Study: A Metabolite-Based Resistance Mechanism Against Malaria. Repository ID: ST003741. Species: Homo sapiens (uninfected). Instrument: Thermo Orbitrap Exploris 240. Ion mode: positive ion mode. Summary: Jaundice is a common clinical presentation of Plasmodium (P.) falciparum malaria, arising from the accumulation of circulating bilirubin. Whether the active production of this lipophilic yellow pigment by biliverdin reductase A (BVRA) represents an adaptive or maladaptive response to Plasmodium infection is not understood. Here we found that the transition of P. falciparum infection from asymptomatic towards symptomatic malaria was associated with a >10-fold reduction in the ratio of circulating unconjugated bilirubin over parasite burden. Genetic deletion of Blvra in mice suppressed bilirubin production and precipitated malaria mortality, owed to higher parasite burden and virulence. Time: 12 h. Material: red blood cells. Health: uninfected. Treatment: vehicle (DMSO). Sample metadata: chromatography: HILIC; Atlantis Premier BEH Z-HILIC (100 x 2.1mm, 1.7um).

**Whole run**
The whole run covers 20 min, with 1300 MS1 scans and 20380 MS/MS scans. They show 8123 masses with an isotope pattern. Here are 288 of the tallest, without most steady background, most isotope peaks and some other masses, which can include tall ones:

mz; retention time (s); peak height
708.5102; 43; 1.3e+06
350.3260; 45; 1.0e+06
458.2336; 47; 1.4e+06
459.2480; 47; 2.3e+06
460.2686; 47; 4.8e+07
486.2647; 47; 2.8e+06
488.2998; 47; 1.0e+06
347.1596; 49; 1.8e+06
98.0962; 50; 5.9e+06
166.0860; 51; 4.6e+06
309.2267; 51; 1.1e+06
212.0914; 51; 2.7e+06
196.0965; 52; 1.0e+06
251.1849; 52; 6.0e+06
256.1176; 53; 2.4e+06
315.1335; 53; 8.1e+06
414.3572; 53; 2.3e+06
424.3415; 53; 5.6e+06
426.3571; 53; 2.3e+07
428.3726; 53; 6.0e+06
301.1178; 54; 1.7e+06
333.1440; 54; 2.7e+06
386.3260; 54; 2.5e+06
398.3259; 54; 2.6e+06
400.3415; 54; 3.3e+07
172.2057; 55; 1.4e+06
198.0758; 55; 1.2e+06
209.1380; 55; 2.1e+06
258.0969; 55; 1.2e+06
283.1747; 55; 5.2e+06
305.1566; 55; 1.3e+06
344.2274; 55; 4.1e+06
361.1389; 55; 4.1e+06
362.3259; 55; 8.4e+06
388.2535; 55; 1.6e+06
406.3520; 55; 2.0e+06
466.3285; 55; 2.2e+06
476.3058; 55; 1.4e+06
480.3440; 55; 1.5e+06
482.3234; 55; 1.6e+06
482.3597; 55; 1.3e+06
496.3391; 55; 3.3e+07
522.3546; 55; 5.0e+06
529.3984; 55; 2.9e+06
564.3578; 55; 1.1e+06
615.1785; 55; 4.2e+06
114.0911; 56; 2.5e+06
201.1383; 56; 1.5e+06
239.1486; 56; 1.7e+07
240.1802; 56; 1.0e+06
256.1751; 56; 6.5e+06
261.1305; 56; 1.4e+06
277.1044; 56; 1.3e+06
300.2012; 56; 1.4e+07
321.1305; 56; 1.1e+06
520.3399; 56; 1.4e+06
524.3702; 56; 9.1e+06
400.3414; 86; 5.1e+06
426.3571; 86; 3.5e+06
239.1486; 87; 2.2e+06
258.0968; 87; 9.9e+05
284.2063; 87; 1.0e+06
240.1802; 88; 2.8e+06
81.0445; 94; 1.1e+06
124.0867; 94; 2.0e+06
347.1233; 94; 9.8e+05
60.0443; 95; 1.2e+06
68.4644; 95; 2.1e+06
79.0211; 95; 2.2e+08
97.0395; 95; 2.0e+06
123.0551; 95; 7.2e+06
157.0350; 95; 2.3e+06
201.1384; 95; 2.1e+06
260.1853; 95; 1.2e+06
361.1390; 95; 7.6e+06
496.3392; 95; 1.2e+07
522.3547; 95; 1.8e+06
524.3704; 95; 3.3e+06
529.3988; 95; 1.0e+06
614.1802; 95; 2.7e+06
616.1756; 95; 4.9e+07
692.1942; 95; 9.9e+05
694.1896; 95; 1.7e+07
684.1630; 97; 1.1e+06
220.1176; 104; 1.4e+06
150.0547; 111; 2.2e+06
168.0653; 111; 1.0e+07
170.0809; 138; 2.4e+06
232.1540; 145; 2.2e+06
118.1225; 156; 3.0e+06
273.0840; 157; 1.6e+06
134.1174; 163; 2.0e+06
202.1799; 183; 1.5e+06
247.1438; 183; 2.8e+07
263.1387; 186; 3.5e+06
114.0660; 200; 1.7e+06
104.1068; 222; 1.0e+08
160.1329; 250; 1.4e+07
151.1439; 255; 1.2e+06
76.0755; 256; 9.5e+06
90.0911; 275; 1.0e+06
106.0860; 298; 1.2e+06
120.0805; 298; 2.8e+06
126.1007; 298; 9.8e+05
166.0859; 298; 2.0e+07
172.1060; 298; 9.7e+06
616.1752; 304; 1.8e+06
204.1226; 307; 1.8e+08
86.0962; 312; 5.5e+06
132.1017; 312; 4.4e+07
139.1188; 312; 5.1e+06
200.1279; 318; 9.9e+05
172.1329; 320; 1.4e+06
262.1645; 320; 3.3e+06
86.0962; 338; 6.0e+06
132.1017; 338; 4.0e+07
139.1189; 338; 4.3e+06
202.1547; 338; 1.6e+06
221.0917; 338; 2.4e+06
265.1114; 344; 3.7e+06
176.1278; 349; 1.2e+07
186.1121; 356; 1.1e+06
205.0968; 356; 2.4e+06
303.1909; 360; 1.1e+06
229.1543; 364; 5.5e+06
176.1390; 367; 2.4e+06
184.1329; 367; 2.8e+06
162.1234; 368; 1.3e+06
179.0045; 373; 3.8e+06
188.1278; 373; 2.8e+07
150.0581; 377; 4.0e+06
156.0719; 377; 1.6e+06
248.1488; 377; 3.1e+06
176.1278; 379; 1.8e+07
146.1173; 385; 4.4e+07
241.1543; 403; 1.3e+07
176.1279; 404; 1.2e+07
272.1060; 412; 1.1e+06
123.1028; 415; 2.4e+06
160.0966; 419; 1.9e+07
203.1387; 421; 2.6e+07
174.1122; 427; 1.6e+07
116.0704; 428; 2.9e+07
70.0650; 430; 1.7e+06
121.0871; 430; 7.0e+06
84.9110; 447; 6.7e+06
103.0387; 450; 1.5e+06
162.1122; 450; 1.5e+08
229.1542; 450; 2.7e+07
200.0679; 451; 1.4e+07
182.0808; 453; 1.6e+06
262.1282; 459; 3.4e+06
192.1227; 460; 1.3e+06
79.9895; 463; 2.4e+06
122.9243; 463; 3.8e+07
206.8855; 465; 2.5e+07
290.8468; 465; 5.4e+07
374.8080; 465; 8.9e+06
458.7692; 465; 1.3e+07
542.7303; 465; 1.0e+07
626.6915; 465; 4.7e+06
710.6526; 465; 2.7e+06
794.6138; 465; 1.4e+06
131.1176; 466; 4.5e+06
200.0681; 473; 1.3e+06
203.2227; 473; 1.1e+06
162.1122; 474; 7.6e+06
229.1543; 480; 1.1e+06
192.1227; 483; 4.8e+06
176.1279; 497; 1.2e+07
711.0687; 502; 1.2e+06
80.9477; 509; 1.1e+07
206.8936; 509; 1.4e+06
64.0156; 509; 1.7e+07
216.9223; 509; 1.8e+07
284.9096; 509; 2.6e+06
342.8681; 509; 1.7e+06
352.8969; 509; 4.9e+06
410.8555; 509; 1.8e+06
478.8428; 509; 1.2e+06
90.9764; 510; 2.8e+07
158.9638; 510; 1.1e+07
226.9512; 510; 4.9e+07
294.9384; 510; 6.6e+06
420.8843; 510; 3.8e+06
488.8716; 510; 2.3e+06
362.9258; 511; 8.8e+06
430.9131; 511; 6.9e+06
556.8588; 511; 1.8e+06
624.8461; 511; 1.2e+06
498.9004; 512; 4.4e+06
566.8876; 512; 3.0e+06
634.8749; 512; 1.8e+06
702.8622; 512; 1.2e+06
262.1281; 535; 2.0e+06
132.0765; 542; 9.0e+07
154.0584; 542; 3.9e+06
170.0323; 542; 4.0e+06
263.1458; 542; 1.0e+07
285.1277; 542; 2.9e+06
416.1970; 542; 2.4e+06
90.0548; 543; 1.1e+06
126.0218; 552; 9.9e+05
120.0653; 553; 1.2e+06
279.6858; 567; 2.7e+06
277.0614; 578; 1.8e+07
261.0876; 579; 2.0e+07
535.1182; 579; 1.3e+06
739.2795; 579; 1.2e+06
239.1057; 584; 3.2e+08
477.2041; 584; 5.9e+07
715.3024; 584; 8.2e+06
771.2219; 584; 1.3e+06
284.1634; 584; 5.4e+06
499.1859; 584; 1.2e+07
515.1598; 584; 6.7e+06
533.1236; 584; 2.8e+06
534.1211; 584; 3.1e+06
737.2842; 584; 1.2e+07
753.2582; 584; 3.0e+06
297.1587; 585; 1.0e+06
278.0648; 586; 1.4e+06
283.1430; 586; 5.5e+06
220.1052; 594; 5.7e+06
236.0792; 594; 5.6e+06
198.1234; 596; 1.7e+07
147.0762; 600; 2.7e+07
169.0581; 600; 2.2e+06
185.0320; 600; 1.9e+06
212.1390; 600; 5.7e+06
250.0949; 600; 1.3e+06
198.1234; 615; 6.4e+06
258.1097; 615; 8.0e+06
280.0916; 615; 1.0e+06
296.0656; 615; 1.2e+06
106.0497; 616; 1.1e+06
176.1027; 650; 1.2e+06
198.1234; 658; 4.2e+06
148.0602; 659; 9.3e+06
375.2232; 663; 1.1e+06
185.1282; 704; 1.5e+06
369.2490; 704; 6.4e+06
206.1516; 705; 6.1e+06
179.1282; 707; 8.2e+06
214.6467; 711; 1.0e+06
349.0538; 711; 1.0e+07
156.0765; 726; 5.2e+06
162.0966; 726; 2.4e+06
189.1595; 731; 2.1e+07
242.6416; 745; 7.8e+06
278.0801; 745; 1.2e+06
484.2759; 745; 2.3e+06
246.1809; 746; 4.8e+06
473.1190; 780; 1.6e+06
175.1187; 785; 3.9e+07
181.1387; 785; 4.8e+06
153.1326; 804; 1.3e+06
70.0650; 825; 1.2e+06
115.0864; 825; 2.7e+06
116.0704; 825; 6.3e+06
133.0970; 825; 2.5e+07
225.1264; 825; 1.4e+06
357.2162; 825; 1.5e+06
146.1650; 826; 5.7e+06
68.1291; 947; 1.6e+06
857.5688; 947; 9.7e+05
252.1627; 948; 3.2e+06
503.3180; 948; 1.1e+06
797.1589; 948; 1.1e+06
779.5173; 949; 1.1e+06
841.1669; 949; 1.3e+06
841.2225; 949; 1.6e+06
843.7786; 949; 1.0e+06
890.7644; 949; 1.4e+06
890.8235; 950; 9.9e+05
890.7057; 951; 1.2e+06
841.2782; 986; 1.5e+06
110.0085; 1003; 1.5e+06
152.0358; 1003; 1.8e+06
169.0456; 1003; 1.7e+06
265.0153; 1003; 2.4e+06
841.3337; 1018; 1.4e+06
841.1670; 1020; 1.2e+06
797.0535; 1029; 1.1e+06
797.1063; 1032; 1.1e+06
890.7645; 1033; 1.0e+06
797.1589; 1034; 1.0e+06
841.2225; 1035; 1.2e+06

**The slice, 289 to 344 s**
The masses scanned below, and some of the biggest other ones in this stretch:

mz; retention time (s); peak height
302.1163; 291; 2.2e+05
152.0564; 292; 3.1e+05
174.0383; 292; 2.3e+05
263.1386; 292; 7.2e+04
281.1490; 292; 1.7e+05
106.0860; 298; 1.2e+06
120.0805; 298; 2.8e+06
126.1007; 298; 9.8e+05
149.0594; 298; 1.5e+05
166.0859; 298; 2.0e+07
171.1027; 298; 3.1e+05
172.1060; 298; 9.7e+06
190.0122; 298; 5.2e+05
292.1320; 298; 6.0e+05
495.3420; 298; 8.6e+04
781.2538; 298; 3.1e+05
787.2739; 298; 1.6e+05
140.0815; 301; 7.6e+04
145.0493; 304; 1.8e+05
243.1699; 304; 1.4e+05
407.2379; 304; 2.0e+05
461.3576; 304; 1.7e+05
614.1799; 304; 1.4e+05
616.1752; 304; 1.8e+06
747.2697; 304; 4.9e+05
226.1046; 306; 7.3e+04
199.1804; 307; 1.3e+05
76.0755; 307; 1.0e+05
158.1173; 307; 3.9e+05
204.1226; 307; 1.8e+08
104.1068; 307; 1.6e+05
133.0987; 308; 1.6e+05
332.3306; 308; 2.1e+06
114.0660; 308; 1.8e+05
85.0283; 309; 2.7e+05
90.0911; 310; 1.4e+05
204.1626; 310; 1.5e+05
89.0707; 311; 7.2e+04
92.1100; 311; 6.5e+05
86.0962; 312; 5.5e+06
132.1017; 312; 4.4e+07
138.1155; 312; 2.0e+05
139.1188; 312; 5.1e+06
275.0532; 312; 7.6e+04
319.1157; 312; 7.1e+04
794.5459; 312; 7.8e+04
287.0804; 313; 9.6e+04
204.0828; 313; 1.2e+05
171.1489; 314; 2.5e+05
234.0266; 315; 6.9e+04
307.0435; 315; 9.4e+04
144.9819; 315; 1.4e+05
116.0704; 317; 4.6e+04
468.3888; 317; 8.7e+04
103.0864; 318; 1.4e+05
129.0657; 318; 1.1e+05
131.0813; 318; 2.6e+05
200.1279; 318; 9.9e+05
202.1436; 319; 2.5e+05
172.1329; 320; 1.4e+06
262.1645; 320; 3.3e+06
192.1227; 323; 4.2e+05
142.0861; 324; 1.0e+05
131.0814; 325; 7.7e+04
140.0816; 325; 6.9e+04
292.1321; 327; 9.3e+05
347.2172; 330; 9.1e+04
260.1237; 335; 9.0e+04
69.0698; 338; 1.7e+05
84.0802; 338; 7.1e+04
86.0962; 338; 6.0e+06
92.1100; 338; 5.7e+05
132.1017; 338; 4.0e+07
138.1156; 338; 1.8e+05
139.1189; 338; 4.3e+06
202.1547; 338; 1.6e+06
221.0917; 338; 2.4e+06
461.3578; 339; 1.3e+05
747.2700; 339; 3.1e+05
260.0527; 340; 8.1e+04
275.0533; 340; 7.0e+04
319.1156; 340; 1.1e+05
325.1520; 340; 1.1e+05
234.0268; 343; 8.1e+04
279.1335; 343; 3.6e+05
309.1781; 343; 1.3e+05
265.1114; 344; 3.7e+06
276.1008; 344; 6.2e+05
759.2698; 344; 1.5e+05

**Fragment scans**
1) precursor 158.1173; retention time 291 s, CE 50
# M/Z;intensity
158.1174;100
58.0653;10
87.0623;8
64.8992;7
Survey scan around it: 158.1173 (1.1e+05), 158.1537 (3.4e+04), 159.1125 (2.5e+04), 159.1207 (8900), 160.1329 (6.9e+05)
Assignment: Composition C8H16NO2+; not identified further.

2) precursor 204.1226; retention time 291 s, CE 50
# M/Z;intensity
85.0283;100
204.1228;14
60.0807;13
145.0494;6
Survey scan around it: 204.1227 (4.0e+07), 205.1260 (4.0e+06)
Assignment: Acetylcarnitine, C9H17NO4, [M+H]+, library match (level 2). SMILES CC(=O)OC(CC(=O)[O-])C[N+](C)(C)C.
Peak formulas, by exact mass:
  204.1228 = precursor
  145.0494 = C6H9O4+ (loss of C3H9N)
  85.0283 = C4H5O2+ acylcarnitine marker
  60.0807 = C3H10N+ protonated trimethylamine

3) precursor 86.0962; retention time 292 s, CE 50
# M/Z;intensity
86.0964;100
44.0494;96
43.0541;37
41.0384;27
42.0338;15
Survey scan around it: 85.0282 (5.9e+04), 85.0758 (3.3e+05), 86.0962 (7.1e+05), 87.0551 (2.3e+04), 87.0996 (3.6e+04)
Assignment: Composition C5H12N+; not identified further. May be an in-source fragment. (p = 1.00).
Peak formulas, by exact mass:
  86.0964 = precursor
  44.0494 = C2H6N+ (loss of C3H6)
  43.0541 = C3H7+ (loss of C2H5N)
  42.0338 = C2H4N+ (loss of C3H8)
  41.0384 = C3H5+ (loss of C2H7N)

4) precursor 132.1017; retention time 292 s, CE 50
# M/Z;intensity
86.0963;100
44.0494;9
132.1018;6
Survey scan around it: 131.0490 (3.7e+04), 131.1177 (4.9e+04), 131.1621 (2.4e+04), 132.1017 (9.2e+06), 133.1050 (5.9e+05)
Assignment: [M+H]+ of C6H13NO2; probably Leucine, CC(C)CC(N)C(=O)O or a near isomer. (p = 0.82).
Peak formulas, by exact mass:
  132.1018 = precursor
  86.0963 = C5H12N+ (loss of CH2O2)
  44.0494 = C2H6N+ (loss of C4H8O2)

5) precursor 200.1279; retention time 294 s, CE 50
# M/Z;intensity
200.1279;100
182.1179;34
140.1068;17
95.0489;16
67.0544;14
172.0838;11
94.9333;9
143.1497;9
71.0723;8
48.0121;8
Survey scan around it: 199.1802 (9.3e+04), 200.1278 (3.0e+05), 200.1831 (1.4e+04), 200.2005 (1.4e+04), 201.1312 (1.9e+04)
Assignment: Composition C10H18NO3+; not identified further. (p = 1.00).
Peak formulas, by exact mass:
  200.1279 = precursor
  182.1179 = C10H16NO2+ (loss of H2O)
  140.1068 = C8H14NO+ (loss of C2H4O2)
  95.0489 = C6H7O+
  67.0544 = C5H7+

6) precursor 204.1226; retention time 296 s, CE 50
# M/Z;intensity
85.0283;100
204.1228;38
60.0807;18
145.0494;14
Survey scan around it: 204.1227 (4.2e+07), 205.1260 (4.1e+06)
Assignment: Composition C9H18NO4+; not identified further. (p = 1.00).
Peak formulas, by exact mass:
  204.1228 = precursor
  145.0494 = C6H9O4+ (loss of C3H9N)
  85.0283 = C4H5O2+
  60.0807 = C3H10N+

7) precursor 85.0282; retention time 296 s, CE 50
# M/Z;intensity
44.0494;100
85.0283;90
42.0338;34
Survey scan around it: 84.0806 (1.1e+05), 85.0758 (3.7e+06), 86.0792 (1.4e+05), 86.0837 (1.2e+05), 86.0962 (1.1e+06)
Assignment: Comes out with scan 2, whose fragments include this mass, so it may be a piece broken off in the ion source. Going by this scan only: Composition C4H5O2+; not identified further. This scan alone may not settle the call. Some main peaks are unassigned, so the spectrum may be mixed. The spectrum may be mixed.

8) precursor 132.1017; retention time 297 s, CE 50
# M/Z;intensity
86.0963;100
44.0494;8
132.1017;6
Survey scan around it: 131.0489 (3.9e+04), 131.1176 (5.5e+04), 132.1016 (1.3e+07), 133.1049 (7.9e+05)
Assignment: [M+H]+ of C6H13NO2; probably Leucine, CC(C)CC(N)C(=O)O or a near isomer. (p = 0.82).
Peak formulas, by exact mass:
  132.1017 = precursor
  86.0963 = C5H12N+ (loss of CH2O2)
  44.0494 = C2H6N+ (loss of C4H8O2)

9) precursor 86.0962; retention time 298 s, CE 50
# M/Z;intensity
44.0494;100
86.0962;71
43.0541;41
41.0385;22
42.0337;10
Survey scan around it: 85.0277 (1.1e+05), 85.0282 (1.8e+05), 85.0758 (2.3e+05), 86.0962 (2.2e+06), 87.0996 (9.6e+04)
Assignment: Elutes with scan 4, whose fragments include this mass, so it may be a piece broken off in the ion source. From this scan alone: Composition C5H12N+; not identified further. May be an in-source fragment. (p = 1.00).
Peak formulas, by exact mass:
  86.0962 = precursor
  44.0494 = C2H6N+ (loss of C3H6)
  43.0541 = C3H7+ (loss of C2H5N)
  42.0337 = C2H4N+ (loss of C3H8)
  41.0385 = C3H5+ (loss of C2H7N)

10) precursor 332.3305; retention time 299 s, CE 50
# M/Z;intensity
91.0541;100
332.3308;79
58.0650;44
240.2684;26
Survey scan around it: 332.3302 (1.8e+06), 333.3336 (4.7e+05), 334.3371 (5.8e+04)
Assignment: [M]+ of C23H42N: Benzyl-dimethyl-tetradecylammonium, CCCCCCCCCCCCCC[N+](C)(C)Cc1ccccc1, or an isomer much like it. (p = 0.97).
Peak formulas, by exact mass:
  332.3308 = precursor
  240.2684 = C16H34N+ (loss of C7H8)
  91.0541 = C7H7+
  58.0650 = C3H8N+

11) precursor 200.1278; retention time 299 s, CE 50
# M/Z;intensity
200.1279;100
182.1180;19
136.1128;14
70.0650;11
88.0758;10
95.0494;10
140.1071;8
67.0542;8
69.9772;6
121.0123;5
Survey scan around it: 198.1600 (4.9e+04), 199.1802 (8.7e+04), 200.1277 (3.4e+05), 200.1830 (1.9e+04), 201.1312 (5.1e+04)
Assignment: C10H18NO3+; most likely C10H17NO3 as [M+H]+. No structure assigned. (p = 0.96).
Peak formulas, by exact mass:
  200.1279 = precursor
  182.1180 = C10H16NO2+ (loss of H2O)
  140.1071 = C8H14NO+ (loss of C2H4O2)
  136.1128 = C9H14N+ (loss of CH2O2 + H2O)
  95.0494 = C6H7O+
  88.0758 = C4H10NO+
  70.0650 = C4H8N+
  67.0542 = C5H7+

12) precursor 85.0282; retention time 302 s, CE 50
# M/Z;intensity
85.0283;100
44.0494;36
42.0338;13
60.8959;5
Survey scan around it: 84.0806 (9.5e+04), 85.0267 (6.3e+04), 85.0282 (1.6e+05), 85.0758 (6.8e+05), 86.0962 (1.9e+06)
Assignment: Comes out with scan 2, which has this ion among its fragments, so it may be a piece broken off in the ion source. Without that clue: Composition C4H5O2+; not identified further. This scan alone may not settle the call. The spectrum may be mixed.

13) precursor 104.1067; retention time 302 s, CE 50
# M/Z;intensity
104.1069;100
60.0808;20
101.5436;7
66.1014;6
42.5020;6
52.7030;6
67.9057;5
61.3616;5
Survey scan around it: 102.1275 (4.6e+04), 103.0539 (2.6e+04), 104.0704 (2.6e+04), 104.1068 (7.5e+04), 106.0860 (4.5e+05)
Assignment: Composition C5H14NO+; not identified further. This scan alone may not settle the call.

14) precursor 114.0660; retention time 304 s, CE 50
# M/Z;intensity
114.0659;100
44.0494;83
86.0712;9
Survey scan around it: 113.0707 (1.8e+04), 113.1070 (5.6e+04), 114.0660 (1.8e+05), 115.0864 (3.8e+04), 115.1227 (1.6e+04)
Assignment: Likely Creatinine, CN1CC(=O)NC1=N (C4H7N3O, [M+H]+). (p = 0.85).
Peak formulas, by exact mass:
  114.0659 = precursor
  86.0712 = C3H8N3+ (loss of CO)
  44.0494 = C2H6N+ (loss of C2H2N2O)
Candidates for C4H7N3O [M+H]+, with the chance of each:
  Creatinine, CN1CC(=O)NC1=N, p=0.85
  not listed, p=0.15

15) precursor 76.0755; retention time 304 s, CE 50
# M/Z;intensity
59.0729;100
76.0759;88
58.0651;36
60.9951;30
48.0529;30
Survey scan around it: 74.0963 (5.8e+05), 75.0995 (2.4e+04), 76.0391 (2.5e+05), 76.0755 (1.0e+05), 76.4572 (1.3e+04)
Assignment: Tentatively Trimethylamine N-oxide, C[N+](C)(C)[O-] or a related isomer (C3H9NO, [M+H]+). (p = 0.65) The spectrum may be mixed.
Peak formulas, by exact mass:
  76.0759 = precursor
  58.0651 = C3H8N+ (loss of H2O)
Candidates for C3H9NO [M+H]+, with the chance of each:
  Trimethylamine N-oxide, C[N+](C)(C)[O-], p=0.45
  not listed, p=0.55

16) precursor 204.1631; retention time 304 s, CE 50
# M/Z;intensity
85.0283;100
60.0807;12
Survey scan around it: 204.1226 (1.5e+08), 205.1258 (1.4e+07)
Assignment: No annotation. The spectrum may be mixed.

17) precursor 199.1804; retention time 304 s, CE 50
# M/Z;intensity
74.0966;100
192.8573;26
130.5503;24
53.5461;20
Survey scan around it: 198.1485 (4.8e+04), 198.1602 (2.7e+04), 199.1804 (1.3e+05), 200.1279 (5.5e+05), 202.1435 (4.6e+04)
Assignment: C11H23N2O+; most likely C11H22N2O as [M+H]+. No structure assigned. This scan alone may not settle the call. (p = 0.83).
Peak formulas, by exact mass:
  74.0966 = C4H12N+
Candidates for C11H22N2O [M+H]+, with the chance of each:
  3-cyclohexyl-1,1-diethylurea, CCN(CC)C(=O)NC1CCCCC1, p=0.24
  not listed, p=0.76

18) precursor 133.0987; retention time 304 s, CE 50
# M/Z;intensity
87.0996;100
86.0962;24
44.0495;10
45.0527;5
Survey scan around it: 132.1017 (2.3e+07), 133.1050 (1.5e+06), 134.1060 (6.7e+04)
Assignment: No annotation. The spectrum may be mixed.

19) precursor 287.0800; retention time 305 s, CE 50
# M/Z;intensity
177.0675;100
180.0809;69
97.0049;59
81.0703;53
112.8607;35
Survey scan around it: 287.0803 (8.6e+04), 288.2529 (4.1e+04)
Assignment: C9H21O6P2+; most likely C9H20O6P2 as [M+H]+. No structure assigned. (p = 0.73).
Peak formulas, by exact mass:
  177.0675 = C7H14O3P+
  97.0049 = CH6O3P+
  81.0703 = C6H9+
Candidates for C9H20O6P2 [M+H]+, with the chance of each:
  CCC1(COP(C)(=O)OC)COP(C)(=O)OC1, p=0.40
  not listed, p=0.60

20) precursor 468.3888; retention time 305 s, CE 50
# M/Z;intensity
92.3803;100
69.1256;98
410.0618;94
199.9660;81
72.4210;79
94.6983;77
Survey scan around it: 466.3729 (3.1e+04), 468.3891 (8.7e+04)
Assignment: Ion formula probably C24H54NO7+. This scan alone may not settle the call. Some main peaks are unassigned, so the spectrum may be mixed.

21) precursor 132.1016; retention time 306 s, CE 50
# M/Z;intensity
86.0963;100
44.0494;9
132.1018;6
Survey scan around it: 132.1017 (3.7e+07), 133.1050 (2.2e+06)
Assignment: [M+H]+ of C6H13NO2; probably Leucine, CC(C)CC(N)C(=O)O or a near isomer. (p = 0.78).
Peak formulas, by exact mass:
  132.1018 = precursor
  86.0963 = C5H12N+ (loss of CH2O2)
  44.0494 = C2H6N+ (loss of C4H8O2)
Candidates for C6H13NO2 [M+H]+, with the chance of each:
  Leucine, CC(C)CC(N)C(=O)O, p=0.41
  not listed, p=0.59

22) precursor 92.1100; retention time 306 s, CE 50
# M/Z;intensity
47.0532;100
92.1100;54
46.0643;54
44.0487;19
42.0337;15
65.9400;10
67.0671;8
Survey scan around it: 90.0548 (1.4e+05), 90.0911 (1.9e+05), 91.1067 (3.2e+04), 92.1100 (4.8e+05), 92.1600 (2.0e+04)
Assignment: Precursor loses C2H7N to 47.0532.

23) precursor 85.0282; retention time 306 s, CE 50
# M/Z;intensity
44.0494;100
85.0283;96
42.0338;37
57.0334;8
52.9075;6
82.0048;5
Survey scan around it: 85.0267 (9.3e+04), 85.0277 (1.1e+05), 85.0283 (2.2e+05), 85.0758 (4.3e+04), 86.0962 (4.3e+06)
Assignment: This mass peaks at the same time as that of scan 2, whose fragments include this mass, so it may be a piece formed before the scan. Without that clue: Composition C4H5O2+; not identified further. This scan alone may not settle the call. Some main peaks are unassigned, so the spectrum may be mixed. The spectrum may be mixed.

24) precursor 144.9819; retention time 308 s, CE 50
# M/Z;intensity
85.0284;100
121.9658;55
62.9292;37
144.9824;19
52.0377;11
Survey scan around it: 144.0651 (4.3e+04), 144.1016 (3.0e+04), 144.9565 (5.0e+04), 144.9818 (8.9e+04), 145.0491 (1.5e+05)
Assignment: Reads as inorganic or metal-containing ion. This scan alone may not settle the call. (p = 0.78) The spectrum may be mixed.

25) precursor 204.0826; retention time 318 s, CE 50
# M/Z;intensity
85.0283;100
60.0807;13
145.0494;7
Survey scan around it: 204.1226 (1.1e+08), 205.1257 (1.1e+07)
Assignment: Tentative formulas, best first: C9H12F2NO2+ 0.11. The spectrum may be mixed.

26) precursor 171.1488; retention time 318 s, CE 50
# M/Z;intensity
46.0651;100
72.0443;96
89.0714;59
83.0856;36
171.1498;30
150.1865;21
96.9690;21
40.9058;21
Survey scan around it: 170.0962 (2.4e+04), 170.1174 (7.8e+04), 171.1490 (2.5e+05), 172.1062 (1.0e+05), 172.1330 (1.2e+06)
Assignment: Likely 3-Cyclohexyl-1,1-dimethylurea, CN(C)C(=O)NC1CCCCC1 (C9H18N2O, [M+H]+). (p = 0.89).
Peak formulas, by exact mass:
  171.1498 = precursor
  89.0714 = C3H9N2O+ (loss of C6H10)
  83.0856 = C6H11+ (*C1CCCCC1)
  72.0443 = C3H6NO+ (loss of C6H13N)
  46.0651 = C2H8N+
Candidates for C9H18N2O [M+H]+, with the chance of each:
  3-Cyclohexyl-1,1-dimethylurea, CN(C)C(=O)NC1CCCCC1, p=0.89
  not listed, p=0.11

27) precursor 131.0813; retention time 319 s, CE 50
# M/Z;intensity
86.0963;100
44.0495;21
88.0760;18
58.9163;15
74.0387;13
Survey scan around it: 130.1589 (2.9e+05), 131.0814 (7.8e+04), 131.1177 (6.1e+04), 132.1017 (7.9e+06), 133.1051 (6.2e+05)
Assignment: Composition C5H11N2O2+; not identified further. This scan alone may not settle the call. The spectrum may be mixed.

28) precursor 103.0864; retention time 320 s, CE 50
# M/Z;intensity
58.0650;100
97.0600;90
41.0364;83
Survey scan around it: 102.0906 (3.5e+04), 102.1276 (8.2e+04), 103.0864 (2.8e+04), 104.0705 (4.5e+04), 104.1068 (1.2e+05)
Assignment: C4H11N2O+; most likely C4H10N2O as [M+H]+. No structure assigned.

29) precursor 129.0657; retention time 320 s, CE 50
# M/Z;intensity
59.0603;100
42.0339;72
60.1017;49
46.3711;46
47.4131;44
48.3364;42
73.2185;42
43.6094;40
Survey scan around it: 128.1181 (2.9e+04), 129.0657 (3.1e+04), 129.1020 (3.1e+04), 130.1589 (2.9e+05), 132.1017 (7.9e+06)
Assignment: C5H9N2O2+; most likely C5H8N2O2 as [M+H]+. No structure assigned. Some main peaks are unassigned, so the spectrum may be mixed.

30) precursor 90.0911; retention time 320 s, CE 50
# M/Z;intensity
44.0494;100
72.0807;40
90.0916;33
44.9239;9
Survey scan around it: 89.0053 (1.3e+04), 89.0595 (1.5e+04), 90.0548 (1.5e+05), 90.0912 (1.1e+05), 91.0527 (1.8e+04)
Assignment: C4H12NO+; most likely C4H11NO as [M+H]+. No structure assigned. (p = 0.86) The spectrum may be mixed.
Peak formulas, by exact mass:
  90.0916 = precursor
  72.0807 = C4H10N+ (loss of H2O)
  44.0494 = C2H6N+ (loss of C2H6O)
Candidates for C4H11NO [M+H]+, with the chance of each:
  Dimethylethanolamine, CN(C)CCO, p=0.41
  2-(ethylamino)ethanol, CCNCCO, p=0.07
  not listed, p=0.52

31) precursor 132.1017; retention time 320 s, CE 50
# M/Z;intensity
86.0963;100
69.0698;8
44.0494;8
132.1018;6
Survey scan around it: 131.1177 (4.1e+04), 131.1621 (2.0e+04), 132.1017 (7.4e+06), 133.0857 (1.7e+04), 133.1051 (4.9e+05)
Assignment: [M+H]+ of C6H13NO2; probably Leucine, CC(C)CC(N)C(=O)O or a near isomer. (p = 0.83).
Peak formulas, by exact mass:
  132.1018 = precursor
  86.0963 = C5H12N+ (loss of CH2O2)
  69.0698 = C5H9+ (loss of CH5NO2)
  44.0494 = C2H6N+ (loss of C4H8O2)

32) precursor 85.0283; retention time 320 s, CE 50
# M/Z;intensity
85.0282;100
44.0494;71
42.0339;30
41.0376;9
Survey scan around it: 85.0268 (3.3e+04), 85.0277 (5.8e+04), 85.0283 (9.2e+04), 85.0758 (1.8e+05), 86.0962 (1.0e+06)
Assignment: This mass peaks at the same time as that of scan 2, whose fragments include this mass, so it may be a piece formed before the scan. Going by this scan only: Composition C4H5O2+; not identified further. This scan alone may not settle the call. The spectrum may be mixed.

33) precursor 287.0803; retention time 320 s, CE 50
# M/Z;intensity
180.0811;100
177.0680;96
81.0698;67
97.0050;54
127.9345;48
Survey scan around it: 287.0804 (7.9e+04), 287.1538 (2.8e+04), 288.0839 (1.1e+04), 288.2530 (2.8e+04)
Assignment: C9H21O6P2+; most likely C9H20O6P2 as [M+H]+. No structure assigned. (p = 0.73).
Peak formulas, by exact mass:
  177.0680 = C7H14O3P+
  97.0050 = CH6O3P+
  81.0698 = C6H9+
Candidates for C9H20O6P2 [M+H]+, with the chance of each:
  CCC1(COP(C)(=O)OC)COP(C)(=O)OC1, p=0.40
  not listed, p=0.60

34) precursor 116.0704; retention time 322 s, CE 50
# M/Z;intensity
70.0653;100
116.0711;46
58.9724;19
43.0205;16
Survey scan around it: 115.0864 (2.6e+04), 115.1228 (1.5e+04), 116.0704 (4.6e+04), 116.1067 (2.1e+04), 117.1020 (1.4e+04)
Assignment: C5H10NO2+; most likely C5H9NO2 as [M+H]+. No structure assigned. (p = 0.84).
Peak formulas, by exact mass:
  116.0711 = precursor
  70.0653 = C4H8N+ (loss of CH2O2)
Candidates for C5H9NO2 [M+H]+, with the chance of each:
  Proline, O=C(O)C1CCCN1, p=0.37
  not listed, p=0.63

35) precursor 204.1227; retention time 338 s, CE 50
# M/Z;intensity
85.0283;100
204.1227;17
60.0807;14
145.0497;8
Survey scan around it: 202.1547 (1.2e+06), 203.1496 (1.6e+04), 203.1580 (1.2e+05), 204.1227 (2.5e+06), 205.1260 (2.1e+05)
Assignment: Composition C9H18NO4+; not identified further. (p = 1.00).
Peak formulas, by exact mass:
  204.1227 = precursor
  145.0497 = C6H9O4+ (loss of C3H9N)
  85.0283 = C4H5O2+
  60.0807 = C3H10N+

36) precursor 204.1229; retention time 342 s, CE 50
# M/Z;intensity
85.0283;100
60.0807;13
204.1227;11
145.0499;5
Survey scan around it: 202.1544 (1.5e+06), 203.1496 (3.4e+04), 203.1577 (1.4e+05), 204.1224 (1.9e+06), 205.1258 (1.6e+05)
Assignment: [M+H]+ of Acetylcarnitine (C9H17NO4); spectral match. C(=O)([O-])CC(C[N+](C)(C)C)OC(C)=O.
Peak formulas, by exact mass:
  204.1227 = precursor
  145.0499 = C6H9O4+ (loss of C3H9N)
  85.0283 = C4H5O2+ acylcarnitine marker
  60.0807 = C3H10N+ protonated trimethylamine

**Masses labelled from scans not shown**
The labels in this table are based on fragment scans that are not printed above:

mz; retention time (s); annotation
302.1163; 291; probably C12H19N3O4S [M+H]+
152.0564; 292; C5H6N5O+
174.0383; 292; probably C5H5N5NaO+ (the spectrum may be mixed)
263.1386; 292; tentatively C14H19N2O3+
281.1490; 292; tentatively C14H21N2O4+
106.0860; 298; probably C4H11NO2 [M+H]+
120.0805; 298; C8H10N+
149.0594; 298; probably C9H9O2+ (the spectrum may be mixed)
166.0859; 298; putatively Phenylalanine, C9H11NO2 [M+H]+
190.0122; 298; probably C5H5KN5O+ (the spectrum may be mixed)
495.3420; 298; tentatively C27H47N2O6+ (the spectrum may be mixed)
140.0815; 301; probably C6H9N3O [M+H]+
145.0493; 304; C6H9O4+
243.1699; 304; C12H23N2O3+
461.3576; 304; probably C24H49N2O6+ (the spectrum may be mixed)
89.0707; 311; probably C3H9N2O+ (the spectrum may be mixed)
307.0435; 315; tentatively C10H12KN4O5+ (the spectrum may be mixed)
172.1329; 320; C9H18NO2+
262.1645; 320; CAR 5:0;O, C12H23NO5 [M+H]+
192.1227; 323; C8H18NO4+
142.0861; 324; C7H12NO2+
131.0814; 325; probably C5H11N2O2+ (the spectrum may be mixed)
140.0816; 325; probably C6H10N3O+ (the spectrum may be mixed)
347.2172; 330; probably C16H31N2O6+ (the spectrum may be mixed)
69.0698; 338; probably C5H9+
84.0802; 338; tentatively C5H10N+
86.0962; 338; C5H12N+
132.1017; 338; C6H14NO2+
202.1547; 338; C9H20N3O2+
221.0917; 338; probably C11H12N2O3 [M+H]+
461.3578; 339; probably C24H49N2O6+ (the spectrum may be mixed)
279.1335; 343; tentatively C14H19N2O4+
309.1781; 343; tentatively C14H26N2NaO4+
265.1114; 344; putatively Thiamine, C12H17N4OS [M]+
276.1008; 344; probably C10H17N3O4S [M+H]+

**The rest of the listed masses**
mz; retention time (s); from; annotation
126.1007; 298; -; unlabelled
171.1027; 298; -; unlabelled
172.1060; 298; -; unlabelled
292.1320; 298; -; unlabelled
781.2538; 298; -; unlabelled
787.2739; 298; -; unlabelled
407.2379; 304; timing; probably [2M+H]+ of the molecule that gives 204.1226 (putatively Acetylcarnitine)
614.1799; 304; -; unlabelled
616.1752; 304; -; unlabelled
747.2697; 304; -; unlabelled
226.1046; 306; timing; probably [M+Na]+ of the molecule that gives 204.1226 (putatively Acetylcarnitine)
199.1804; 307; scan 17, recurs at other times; probably C11H22N2O [M+H]+ (perhaps background, or a peak's tail)
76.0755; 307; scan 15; tentatively Trimethylamine N-oxide or an isomer, C3H9NO [M+H]+ (the spectrum may be mixed)
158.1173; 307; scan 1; probably C8H16NO2+
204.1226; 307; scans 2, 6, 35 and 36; putatively Acetylcarnitine, C9H17NO4 [M+H]+
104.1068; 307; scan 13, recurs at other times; probably C5H14NO+ (perhaps background, or a peak's tail)
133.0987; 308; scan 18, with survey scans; probably an isotope peak of 132.1017
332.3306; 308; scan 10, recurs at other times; Benzyl-dimethyl-tetradecylammonium or an isomer, C23H42N [M]+, usually a lab contaminant (perhaps background, or a peak's tail)
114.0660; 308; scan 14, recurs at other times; likely Creatinine, C4H7N3O [M+H]+ (perhaps background, or a peak's tail)
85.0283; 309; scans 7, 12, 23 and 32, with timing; C4H5O2+, probably an in-source fragment of the molecule that gives 204.1226 (putatively Acetylcarnitine)
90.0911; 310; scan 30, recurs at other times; probably C4H11NO [M+H]+ (the spectrum may be mixed) (perhaps background, or a peak's tail)
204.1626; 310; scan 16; unlabelled
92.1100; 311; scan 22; unlabelled
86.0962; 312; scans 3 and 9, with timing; C5H12N+, probably an in-source fragment of the molecule that gives 132.1017 (likely Leucine or an isomer)
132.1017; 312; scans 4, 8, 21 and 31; likely Leucine or an isomer, C6H13NO2 [M+H]+
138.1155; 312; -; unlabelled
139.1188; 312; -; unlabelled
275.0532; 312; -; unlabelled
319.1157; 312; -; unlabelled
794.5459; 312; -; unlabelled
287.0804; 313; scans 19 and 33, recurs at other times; probably C9H20O6P2 [M+H]+ (perhaps background, or a peak's tail)
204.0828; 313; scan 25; unlabelled
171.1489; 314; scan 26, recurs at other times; likely 3-Cyclohexyl-1,1-dimethylurea, C9H18N2O [M+H]+ (perhaps background, or a peak's tail)
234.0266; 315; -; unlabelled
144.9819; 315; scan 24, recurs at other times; probably an inorganic or metal-containing ion (perhaps background, or a peak's tail)
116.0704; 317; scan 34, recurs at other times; probably C5H9NO2 [M+H]+ (perhaps background, or a peak's tail)
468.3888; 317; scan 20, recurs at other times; tentatively C24H54NO7+ (the spectrum may be mixed) (perhaps background, or a peak's tail)
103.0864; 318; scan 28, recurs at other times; probably C4H10N2O [M+H]+ (perhaps background, or a peak's tail)
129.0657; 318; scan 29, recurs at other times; probably C5H8N2O2 [M+H]+ (the spectrum may be mixed) (perhaps background, or a peak's tail)
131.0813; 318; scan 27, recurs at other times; probably C5H11N2O2+ (the spectrum may be mixed) (perhaps background, or a peak's tail)
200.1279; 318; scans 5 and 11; probably C10H17NO3 [M+H]+
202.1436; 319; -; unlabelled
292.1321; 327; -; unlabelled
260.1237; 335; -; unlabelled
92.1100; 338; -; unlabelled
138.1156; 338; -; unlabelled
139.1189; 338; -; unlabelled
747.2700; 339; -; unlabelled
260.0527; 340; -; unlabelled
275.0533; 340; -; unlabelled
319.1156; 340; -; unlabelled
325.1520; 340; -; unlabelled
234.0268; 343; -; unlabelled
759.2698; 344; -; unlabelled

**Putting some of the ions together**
- At 307 s, 4 masses probably come from one molecule, putatively Acetylcarnitine (C9H17NO4): 204.1226 [M+H]+, 226.1046 [M+Na]+, 407.2379 [2M+H]+ and 85.0283 fragment.
- At 312 s, 2 masses probably come from one molecule, likely Leucine or an isomer (C6H13NO2): 132.1017 [M+H]+ and 86.0962 fragment.